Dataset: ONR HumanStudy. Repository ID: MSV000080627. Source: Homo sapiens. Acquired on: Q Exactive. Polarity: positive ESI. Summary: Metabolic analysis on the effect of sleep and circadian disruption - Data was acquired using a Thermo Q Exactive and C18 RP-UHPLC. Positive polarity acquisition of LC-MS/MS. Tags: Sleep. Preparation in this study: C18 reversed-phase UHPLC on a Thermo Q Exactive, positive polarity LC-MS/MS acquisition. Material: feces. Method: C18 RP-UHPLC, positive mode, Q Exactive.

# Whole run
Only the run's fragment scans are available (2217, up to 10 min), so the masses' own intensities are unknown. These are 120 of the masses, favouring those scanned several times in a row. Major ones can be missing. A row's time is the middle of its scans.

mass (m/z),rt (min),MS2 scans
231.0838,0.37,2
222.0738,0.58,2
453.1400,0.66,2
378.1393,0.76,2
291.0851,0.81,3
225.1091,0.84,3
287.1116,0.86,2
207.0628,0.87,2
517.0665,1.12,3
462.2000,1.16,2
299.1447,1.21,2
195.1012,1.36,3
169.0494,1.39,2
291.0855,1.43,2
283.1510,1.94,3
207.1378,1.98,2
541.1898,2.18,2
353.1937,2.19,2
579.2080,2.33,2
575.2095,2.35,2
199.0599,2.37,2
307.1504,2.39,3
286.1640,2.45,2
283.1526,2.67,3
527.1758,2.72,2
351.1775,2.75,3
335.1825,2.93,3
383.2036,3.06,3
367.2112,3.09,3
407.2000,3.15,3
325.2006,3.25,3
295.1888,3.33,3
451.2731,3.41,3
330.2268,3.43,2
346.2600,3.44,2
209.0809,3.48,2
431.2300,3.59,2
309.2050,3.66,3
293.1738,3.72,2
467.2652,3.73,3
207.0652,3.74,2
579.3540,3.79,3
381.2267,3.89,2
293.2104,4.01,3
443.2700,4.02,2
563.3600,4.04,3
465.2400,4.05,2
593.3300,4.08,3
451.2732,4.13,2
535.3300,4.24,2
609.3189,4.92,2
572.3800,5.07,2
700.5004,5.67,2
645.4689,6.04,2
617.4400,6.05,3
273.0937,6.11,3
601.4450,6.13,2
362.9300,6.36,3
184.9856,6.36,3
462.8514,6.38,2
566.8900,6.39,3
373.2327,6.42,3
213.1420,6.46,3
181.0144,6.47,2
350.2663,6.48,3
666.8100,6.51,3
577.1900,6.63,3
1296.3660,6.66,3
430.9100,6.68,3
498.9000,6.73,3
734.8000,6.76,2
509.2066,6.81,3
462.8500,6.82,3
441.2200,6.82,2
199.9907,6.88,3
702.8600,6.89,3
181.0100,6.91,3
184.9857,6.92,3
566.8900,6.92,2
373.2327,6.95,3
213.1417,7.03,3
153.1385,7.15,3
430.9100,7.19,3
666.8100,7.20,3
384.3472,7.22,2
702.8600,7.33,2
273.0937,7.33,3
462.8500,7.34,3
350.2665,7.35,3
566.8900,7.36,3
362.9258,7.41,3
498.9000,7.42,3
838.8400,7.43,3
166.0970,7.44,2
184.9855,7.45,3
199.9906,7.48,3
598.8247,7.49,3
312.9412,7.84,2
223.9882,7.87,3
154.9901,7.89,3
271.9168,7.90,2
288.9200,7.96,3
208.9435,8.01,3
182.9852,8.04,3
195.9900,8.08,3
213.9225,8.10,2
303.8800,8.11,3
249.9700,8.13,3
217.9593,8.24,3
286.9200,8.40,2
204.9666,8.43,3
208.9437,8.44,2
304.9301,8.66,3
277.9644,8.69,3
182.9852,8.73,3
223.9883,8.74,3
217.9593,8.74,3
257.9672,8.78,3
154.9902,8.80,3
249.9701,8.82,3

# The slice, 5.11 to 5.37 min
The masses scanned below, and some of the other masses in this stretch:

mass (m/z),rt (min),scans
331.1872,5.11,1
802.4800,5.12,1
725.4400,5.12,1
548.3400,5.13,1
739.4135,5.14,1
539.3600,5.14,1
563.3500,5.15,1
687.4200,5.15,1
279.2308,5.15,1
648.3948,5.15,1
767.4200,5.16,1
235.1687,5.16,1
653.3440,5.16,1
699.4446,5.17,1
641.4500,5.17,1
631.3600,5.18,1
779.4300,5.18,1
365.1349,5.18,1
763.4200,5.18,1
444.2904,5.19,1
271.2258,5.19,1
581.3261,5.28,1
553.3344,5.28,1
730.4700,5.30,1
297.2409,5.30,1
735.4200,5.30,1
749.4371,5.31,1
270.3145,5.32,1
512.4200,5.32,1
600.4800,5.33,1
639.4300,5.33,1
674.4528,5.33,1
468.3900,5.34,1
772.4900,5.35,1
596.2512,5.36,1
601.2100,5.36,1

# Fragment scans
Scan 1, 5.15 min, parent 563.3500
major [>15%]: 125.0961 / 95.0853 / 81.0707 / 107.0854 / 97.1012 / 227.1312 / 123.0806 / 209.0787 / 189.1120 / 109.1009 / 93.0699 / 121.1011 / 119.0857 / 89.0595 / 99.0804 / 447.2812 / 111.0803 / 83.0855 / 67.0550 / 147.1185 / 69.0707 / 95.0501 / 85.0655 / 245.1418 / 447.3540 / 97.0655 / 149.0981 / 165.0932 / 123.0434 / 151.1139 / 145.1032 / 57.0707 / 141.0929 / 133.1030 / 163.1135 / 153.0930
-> Low-mass fragments fit 121.1011 C9H13+, 119.0857 C9H11+, 109.1009 C8H13+, 107.0854 C8H11+, 97.1012 C7H13+, 95.0853 C7H11+, 95.0501 C6H7O+, 93.0699 C7H9+, 89.0595 C4H9O2+, 83.0855 C6H11+, 81.0707 C6H9+, 69.0707 C5H9+, 67.0550 C5H7+, 57.0707 C4H9+. Commonly read as 89.0595 (polyethylene glycol unit), though other structures fit. Formula: undetermined. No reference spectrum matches.

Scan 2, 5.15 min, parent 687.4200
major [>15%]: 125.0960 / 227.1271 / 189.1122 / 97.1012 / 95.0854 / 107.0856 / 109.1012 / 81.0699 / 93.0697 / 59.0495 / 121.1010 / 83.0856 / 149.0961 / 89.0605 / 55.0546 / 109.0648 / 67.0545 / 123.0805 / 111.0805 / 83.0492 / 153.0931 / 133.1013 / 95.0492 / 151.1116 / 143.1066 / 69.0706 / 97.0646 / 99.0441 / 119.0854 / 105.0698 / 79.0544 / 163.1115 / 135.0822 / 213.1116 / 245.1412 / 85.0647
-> Low-mass fragments fit 133.1013 C10H13+, 121.1010 C9H13+, 119.0854 C9H11+, 109.1012 C8H13+, 107.0856 C8H11+, 105.0698 C8H9+, 97.1012 C7H13+, 95.0854 C7H11+, 93.0697 C7H9+, 89.0605 C4H9O2+, 83.0856 C6H11+, 81.0699 C6H9+, 79.0544 C6H7+, 69.0706 C5H9+, 67.0545 C5H7+, 59.0495 C3H7O+, 55.0546 C4H7+. Commonly read as 89.0605 (polyethylene glycol unit), though other structures fit. Formula: undetermined. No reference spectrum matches.

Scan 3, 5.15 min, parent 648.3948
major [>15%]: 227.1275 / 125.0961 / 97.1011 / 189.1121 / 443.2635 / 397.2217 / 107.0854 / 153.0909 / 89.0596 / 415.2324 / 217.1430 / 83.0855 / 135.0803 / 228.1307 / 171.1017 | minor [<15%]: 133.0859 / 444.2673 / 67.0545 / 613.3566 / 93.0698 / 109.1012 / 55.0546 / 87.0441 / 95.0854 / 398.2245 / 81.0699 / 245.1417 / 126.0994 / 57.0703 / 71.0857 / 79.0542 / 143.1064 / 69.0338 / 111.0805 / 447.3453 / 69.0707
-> C32H58NO12+; most likely C32H54O12 as [M+NH4]+. No structure assigned. A better scan would help confirm this. Estimated probability 0.85.
Annotated peaks: 55.0546 C4H7+ | 57.0703 C4H9+ | 67.0545 C5H7+ | 69.0338 C4H5O+ | 69.0707 C5H9+ | 71.0857 C5H11+ | 79.0542 C6H7+ | 81.0699 C6H9+ | 83.0855 C6H11+ | 87.0441 C4H7O2+ | 89.0596 C4H9O2+ | 93.0698 C7H9+ | 95.0854 C7H11+ | 97.1011 C7H13+ | 107.0854 C8H11+ | 109.1012 C8H13+ | 111.0805 C7H11O+ | 133.0859 C6H13O3+ | 143.1064 C8H15O2+ | 153.0909 C9H13O2+ | 171.1017 C9H15O3+ | 189.1121 C9H17O4+ | 217.1430 C11H21O4+ | 227.1275 C12H19O4+ | 397.2217 C21H33O7+ | 415.2324 C21H35O8+ | 443.2635 C23H39O8+ | 447.3453 C28H47O4+ | 613.3566 C32H53O11+ (H2O + NH3 lost)

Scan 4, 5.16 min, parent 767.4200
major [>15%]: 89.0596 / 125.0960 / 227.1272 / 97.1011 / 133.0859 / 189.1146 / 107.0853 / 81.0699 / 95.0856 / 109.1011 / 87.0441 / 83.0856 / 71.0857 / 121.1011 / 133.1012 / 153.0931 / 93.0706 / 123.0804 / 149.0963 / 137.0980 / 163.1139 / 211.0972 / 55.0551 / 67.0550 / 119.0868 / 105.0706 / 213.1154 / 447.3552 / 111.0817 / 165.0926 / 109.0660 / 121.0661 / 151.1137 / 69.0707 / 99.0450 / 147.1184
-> C38H64NaO14+; most likely C38H64O14 as [M+Na]+. No structure assigned. This ion alone may not settle the call. Estimated probability 0.77.
Annotated peaks: 55.0551 C4H7+ | 67.0550 C5H7+ | 69.0707 C5H9+ | 71.0857 C5H11+ | 81.0699 C6H9+ | 83.0856 C6H11+ | 87.0441 C4H7O2+ | 89.0596 C4H9O2+ | 93.0706 C7H9+ | 95.0856 C7H11+ | 97.1011 C7H13+ | 99.0450 C5H7O2+ | 105.0706 C8H9+ | 107.0853 C8H11+ | 109.0660 C7H9O+ | 109.1011 C8H13+ | 111.0817 C7H11O+ | 119.0868 C9H11+ | 121.0661 C8H9O+ | 121.1011 C9H13+ | 133.0859 C6H13O3+ | 133.1012 C10H13+ | 149.0963 C10H13O+ | 211.0972 C11H15O4+

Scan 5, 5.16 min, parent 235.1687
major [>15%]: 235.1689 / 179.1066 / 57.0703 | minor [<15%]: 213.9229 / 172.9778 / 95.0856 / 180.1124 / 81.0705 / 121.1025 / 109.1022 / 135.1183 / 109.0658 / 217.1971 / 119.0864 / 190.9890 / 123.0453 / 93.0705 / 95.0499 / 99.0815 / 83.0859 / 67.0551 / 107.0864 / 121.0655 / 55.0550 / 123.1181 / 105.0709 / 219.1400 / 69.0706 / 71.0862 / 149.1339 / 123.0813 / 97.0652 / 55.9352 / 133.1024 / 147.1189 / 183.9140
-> C15H23O2+; most likely C15H22O2 as [M+H]+. No structure assigned. Estimated probability 0.92.
Annotated peaks: 55.0550 C4H7+ | 57.0703 C4H9+ | 67.0551 C5H7+ | 81.0705 C6H9+ | 83.0859 C6H11+ | 93.0705 C7H9+ | 95.0499 C6H7O+ | 95.0856 C7H11+ | 99.0815 C6H11O+ | 107.0864 C8H11+ | 109.0658 C7H9O+ | 109.1022 C8H13+ | 119.0864 C9H11+ | 121.0655 C8H9O+ | 121.1025 C9H13+ | 123.0453 C7H7O2+ | 179.1066 C11H15O2+ (C4H8 lost) | 235.1689 C15H23O2+ (precursor)
Possible structures for C15H22O2 [M+H]+ (probability): 3,5-Di-tert-butylsalicylaldehyde, CC(C)(C)c1cc(C=O)c(O)c(C(C)(C)C)c1 (0.31) | 3,5-Ditert-butyl-4-hydroxybenzaldehyde, CC(C)(C)c1cc(C=O)cc(C(C)(C)C)c1O (0.27) | 3,5-Di-tert-butylbenzoic acid, CC(C)(C)c1cc(C(=O)O)cc(C(C)(C)C)c1 (0.04) | something else (0.38)

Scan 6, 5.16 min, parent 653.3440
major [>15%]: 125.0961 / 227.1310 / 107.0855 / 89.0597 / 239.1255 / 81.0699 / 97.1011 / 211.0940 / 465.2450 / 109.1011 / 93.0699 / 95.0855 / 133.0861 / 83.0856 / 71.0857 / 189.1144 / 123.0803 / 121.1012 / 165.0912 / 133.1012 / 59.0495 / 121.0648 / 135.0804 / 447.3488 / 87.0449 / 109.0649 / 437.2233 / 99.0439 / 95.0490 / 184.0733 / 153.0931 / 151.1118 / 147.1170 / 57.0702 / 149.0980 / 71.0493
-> C32H54NaO12+; most likely C32H54O12 as [M+Na]+. No structure assigned. This ion alone may not settle the call. Estimated probability 0.80.
Annotated peaks: 57.0702 C4H9+ | 59.0495 C3H7O+ | 71.0493 C4H7O+ | 71.0857 C5H11+ | 81.0699 C6H9+ | 83.0856 C6H11+ | 87.0449 C4H7O2+ | 89.0597 C4H9O2+ | 93.0699 C7H9+ | 95.0490 C6H7O+ | 95.0855 C7H11+ | 97.1011 C7H13+ | 99.0439 C5H7O2+ | 107.0855 C8H11+ | 109.0649 C7H9O+ | 109.1011 C8H13+ | 121.0648 C8H9O+ | 121.1012 C9H13+ | 133.0861 C6H13O3+ | 133.1012 C10H13+ | 147.1170 C11H15+ | 151.1118 C10H15O+ | 165.0912 C10H13O2+ | 211.0940 C9H16NaO4+ | 447.3488 C28H47O4+

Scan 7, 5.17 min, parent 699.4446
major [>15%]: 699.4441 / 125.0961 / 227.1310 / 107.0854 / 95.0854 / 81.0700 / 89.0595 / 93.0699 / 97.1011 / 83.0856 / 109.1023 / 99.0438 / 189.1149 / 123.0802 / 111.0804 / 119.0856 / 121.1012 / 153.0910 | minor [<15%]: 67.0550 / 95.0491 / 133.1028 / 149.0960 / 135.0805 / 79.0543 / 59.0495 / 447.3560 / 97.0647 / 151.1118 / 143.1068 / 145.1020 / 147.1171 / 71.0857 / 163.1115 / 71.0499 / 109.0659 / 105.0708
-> Low-mass fragments fit 147.1171 C11H15+, 145.1020 C11H13+, 121.1012 C9H13+, 119.0856 C9H11+, 109.1023 C8H13+, 109.0659 C7H9O+, 107.0854 C8H11+, 105.0708 C8H9+, 97.1011 C7H13+, 95.0854 C7H11+, 93.0699 C7H9+, 89.0595 C4H9O2+, 83.0856 C6H11+, 81.0700 C6H9+, 79.0543 C6H7+, 71.0857 C5H11+, 67.0550 C5H7+, 59.0495 C3H7O+. Commonly read as 89.0595 (polyethylene glycol unit), though other structures fit. Formula: undetermined. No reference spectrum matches.

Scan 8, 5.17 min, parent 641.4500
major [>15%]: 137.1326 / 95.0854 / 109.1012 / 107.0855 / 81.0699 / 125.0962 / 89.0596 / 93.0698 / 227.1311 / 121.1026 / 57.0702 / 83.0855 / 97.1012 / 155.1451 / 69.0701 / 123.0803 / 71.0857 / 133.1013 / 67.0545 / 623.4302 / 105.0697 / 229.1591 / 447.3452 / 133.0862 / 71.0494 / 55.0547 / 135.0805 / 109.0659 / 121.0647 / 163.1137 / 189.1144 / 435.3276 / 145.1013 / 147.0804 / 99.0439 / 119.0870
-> Low-mass fragments fit 145.1013 C11H13+, 137.1326 C10H17+, 133.1013 C10H13+, 121.1026 C9H13+, 109.1012 C8H13+, 109.0659 C7H9O+, 107.0855 C8H11+, 105.0697 C8H9+, 97.1012 C7H13+, 95.0854 C7H11+, 93.0698 C7H9+, 89.0596 C4H9O2+, 83.0855 C6H11+, 81.0699 C6H9+, 71.0857 C5H11+, 69.0701 C5H9+, 67.0545 C5H7+, 57.0702 C4H9+, 55.0547 C4H7+. Commonly read as 89.0596 (polyethylene glycol unit), though other structures fit. Formula: undetermined. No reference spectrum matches.

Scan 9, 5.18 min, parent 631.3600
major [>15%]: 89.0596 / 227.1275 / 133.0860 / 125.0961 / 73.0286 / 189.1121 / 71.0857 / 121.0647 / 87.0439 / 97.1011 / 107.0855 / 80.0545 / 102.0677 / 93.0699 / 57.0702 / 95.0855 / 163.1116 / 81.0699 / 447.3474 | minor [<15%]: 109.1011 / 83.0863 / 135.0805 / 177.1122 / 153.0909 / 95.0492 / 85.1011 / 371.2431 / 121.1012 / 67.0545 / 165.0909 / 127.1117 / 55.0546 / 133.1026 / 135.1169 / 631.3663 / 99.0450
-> Appears at about the same time as scan 6, and the two masses fit one molecule, C32H54O12, as [M+Na]+ there and [M+H]+ here. Going by this scan only: Low-mass fragments fit 135.1169 C10H15+, 121.1012 C9H13+, 109.1011 C8H13+, 107.0855 C8H11+, 99.0450 C5H7O2+, 97.1011 C7H13+, 95.0855 C7H11+, 93.0699 C7H9+, 89.0596 C4H9O2+, 87.0439 C4H7O2+, 85.1011 C6H13+, 83.0863 C6H11+, 81.0699 C6H9+, 73.0286 C3H5O2+, 71.0857 C5H11+, 67.0545 C5H7+, 57.0702 C4H9+, 55.0546 C4H7+. Commonly read as 89.0596 (polyethylene glycol unit), though other structures fit. Formula: undetermined. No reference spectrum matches.

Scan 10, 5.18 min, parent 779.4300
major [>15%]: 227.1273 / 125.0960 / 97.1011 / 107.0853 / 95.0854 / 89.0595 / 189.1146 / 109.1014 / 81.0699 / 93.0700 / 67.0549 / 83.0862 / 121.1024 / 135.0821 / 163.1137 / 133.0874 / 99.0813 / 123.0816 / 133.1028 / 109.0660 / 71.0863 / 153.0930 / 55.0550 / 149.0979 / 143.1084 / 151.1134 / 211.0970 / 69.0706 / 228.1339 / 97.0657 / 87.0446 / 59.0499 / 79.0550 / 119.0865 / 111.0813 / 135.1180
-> Low-mass fragments fit 135.1180 C10H15+, 121.1024 C9H13+, 119.0865 C9H11+, 111.0813 C7H11O+, 109.1014 C8H13+, 109.0660 C7H9O+, 107.0853 C8H11+, 99.0813 C6H11O+, 97.1011 C7H13+, 97.0657 C6H9O+, 95.0854 C7H11+, 93.0700 C7H9+, 89.0595 C4H9O2+, 87.0446 C4H7O2+, 83.0862 C6H11+, 81.0699 C6H9+, 79.0550 C6H7+, 71.0863 C5H11+, 69.0706 C5H9+, 67.0549 C5H7+, 59.0499 C3H7O+, 55.0550 C4H7+. Commonly read as 89.0595 (polyethylene glycol unit), though other structures fit. Formula: undetermined. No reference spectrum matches.

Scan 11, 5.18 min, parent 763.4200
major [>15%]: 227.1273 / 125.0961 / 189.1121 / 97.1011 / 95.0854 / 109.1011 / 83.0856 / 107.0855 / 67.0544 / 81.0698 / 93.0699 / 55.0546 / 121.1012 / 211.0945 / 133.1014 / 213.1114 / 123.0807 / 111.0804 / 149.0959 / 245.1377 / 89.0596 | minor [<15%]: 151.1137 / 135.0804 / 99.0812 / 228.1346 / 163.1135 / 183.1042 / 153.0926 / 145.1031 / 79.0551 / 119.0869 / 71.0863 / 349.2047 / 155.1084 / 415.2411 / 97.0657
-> Low-mass fragments fit 133.1014 C10H13+, 121.1012 C9H13+, 109.1011 C8H13+, 107.0855 C8H11+, 97.1011 C7H13+, 97.0657 C6H9O+, 95.0854 C7H11+, 93.0699 C7H9+, 89.0596 C4H9O2+, 83.0856 C6H11+, 81.0698 C6H9+, 79.0551 C6H7+, 71.0863 C5H11+, 67.0544 C5H7+, 55.0546 C4H7+. Commonly read as 89.0596 (polyethylene glycol unit), though other structures fit. Formula: undetermined. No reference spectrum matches.

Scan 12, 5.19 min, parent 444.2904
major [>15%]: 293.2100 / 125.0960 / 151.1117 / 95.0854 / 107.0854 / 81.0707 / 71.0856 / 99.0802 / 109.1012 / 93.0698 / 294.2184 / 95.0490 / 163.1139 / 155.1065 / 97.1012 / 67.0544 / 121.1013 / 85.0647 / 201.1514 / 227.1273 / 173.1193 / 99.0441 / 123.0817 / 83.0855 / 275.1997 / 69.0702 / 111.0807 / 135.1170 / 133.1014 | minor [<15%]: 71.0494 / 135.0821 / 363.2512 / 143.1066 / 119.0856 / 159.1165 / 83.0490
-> C23H42NO7+; most likely C23H38O7 as [M+NH4]+. No structure assigned. Estimated probability 0.95.
Annotated peaks: 67.0544 C5H7+ | 69.0702 C5H9+ | 71.0494 C4H7O+ | 71.0856 C5H11+ | 81.0707 C6H9+ | 83.0490 C5H7O+ | 83.0855 C6H11+ | 85.0647 C5H9O+ | 93.0698 C7H9+ | 95.0490 C6H7O+ | 95.0854 C7H11+ | 97.1012 C7H13+ | 99.0441 C5H7O2+ | 99.0802 C6H11O+ | 107.0854 C8H11+ | 109.1012 C8H13+ | 111.0807 C7H11O+ | 119.0856 C9H11+ | 121.1013 C9H13+ | 133.1014 C10H13+ | 135.1170 C10H15+ | 143.1066 C8H15O2+ | 151.1117 C10H15O+ | 155.1065 C9H15O2+ | 159.1165 C12H15+ | 227.1273 C12H19O4+ | 293.2100 C18H29O3+ | 363.2512 C22H35O4+

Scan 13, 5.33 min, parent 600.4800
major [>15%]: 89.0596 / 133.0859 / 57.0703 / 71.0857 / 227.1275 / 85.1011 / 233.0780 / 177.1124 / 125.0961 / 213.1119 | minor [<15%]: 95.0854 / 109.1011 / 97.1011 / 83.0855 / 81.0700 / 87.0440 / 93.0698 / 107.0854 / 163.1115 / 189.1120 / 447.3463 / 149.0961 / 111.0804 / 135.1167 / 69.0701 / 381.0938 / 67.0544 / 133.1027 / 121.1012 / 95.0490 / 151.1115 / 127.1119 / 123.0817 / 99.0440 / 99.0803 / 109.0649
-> Low-mass fragments fit 135.1167 C10H15+, 121.1012 C9H13+, 109.1011 C8H13+, 107.0854 C8H11+, 97.1011 C7H13+, 95.0854 C7H11+, 93.0698 C7H9+, 89.0596 C4H9O2+, 87.0440 C4H7O2+, 85.1011 C6H13+, 83.0855 C6H11+, 81.0700 C6H9+, 71.0857 C5H11+, 69.0701 C5H9+, 67.0544 C5H7+, 57.0703 C4H9+. Commonly read as 89.0596 (polyethylene glycol unit), though other structures fit. Ranked ion formulas (unconfirmed): C34H66NO7+, score 0.36. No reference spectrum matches.

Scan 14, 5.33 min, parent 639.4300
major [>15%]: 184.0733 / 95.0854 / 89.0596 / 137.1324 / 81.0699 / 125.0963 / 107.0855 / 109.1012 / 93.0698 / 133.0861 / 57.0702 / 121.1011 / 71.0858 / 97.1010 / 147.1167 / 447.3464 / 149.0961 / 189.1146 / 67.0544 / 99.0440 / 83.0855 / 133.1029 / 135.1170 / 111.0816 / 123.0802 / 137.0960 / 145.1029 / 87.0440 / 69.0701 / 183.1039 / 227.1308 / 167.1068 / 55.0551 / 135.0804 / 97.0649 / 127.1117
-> Low-mass fragments fit 147.1167 C11H15+, 137.1324 C10H17+, 135.1170 C10H15+, 121.1011 C9H13+, 111.0816 C7H11O+, 109.1012 C8H13+, 107.0855 C8H11+, 97.1010 C7H13+, 95.0854 C7H11+, 93.0698 C7H9+, 89.0596 C4H9O2+, 87.0440 C4H7O2+, 83.0855 C6H11+, 81.0699 C6H9+, 71.0858 C5H11+, 69.0701 C5H9+, 67.0544 C5H7+, 57.0702 C4H9+, 55.0551 C4H7+. Commonly read as 89.0596 (polyethylene glycol unit), though other structures fit. Formula: undetermined. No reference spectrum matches.

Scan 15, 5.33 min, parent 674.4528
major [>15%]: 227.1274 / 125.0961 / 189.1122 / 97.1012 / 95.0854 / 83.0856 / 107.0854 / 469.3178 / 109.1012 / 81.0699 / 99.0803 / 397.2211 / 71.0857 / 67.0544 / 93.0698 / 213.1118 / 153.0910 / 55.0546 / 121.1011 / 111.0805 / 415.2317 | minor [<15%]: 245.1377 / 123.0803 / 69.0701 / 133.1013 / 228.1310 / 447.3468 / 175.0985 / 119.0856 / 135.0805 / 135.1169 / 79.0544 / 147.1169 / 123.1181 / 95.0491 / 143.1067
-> Ion formula probably C35H64NO11+. Estimated probability 0.56.
Annotated peaks: 55.0546 C4H7+ | 67.0544 C5H7+ | 69.0701 C5H9+ | 71.0857 C5H11+ | 79.0544 C6H7+ | 81.0699 C6H9+ | 83.0856 C6H11+ | 93.0698 C7H9+ | 95.0491 C6H7O+ | 95.0854 C7H11+ | 97.1012 C7H13+ | 99.0803 C6H11O+ | 107.0854 C8H11+ | 109.1012 C8H13+ | 111.0805 C7H11O+ | 119.0856 C9H11+ | 121.1011 C9H13+ | 123.1181 C9H15+ | 133.1013 C10H13+ | 135.1169 C10H15+ | 143.1067 C8H15O2+ | 147.1169 C11H15+ | 153.0910 C9H13O2+ | 189.1122 C9H17O4+ | 213.1118 C11H17O4+ | 227.1274 C12H19O4+ | 245.1377 C12H21O5+ | 397.2211 C21H33O7+ | 415.2317 C21H35O8+ | 447.3468 C28H47O4+ | 469.3178 C26H45O7+

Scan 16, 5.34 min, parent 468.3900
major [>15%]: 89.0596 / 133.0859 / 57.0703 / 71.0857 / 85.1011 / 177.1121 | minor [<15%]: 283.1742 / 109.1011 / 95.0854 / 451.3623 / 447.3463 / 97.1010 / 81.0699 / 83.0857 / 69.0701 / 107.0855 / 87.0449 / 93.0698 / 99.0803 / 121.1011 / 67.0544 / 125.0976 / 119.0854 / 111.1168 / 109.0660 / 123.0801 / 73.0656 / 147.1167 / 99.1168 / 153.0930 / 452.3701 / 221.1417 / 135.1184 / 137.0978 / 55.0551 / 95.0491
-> Tentatively Hexaethylene glycol monododecyl ether, CCCCCCCCCCCCOCCOCCOCCOCCOCCOCCO or a related isomer (C24H50O7, [M+NH4]+). Estimated probability 0.54. Class: Organooxygen compounds.
Annotated peaks: 57.0703 C4H9+ | 67.0544 C5H7+ | 69.0701 C5H9+ | 71.0857 C5H11+ | 73.0656 C4H9O+ | 81.0699 C6H9+ | 83.0857 C6H11+ | 85.1011 C6H13+ | 87.0449 C4H7O2+ | 93.0698 C7H9+ | 95.0854 C7H11+ | 97.1010 C7H13+ | 99.0803 C6H11O+ | 99.1168 C7H15+ | 107.0855 C8H11+ | 109.0660 C7H9O+ | 109.1011 C8H13+ | 111.1168 C8H15+ | 119.0854 C9H11+ | 121.1011 C9H13+ | 147.1167 C11H15+ | 283.1742 C12H27O7+ | 451.3623 C24H51O7+ (NH3 lost)

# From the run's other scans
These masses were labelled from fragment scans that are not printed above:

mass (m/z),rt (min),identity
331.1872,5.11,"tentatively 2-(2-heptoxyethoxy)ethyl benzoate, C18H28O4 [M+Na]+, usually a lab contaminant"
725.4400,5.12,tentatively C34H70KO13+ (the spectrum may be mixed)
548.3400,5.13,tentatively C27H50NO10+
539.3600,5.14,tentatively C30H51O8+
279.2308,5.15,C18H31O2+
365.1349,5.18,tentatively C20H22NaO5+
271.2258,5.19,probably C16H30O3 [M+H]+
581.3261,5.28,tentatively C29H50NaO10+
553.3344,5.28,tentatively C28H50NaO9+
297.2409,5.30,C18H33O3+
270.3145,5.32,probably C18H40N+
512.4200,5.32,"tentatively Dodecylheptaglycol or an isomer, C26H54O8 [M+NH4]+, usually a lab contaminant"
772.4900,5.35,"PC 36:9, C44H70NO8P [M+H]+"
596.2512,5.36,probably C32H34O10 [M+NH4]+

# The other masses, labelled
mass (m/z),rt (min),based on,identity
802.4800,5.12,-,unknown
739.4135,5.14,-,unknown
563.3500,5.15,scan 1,unknown
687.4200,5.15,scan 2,unknown
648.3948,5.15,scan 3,probably C32H54O12 [M+NH4]+
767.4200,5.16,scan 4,probably C38H64O14 [M+Na]+
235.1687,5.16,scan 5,probably C15H22O2 [M+H]+
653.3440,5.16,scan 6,probably C32H54O12 [M+Na]+
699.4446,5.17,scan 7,unknown
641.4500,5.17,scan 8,unknown
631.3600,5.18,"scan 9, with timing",probably [M+H]+ of the molecule that gives 653.3440 (C32H54O12)
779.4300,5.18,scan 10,unknown
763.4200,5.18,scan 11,unknown
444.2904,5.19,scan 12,probably C23H38O7 [M+NH4]+
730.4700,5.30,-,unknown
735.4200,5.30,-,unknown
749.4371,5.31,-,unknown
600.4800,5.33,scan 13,unknown
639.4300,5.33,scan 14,unknown
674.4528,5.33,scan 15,tentatively C35H64NO11+
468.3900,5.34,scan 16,"tentatively Hexaethylene glycol monododecyl ether or an isomer, C24H50O7 [M+NH4]+, usually a lab contaminant"
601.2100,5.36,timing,probably [M+Na]+ of the molecule that gives 596.2512 (C32H34O10)

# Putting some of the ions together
- At 5.16 min, 2 masses probably come from one molecule, C32H54O12: 653.3440 [M+Na]+ and 631.3600 [M+H]+.
- At 5.36 min, 2 masses probably come from one molecule, C32H34O10: 596.2512 [M+NH4]+ and 601.2100 [M+Na]+.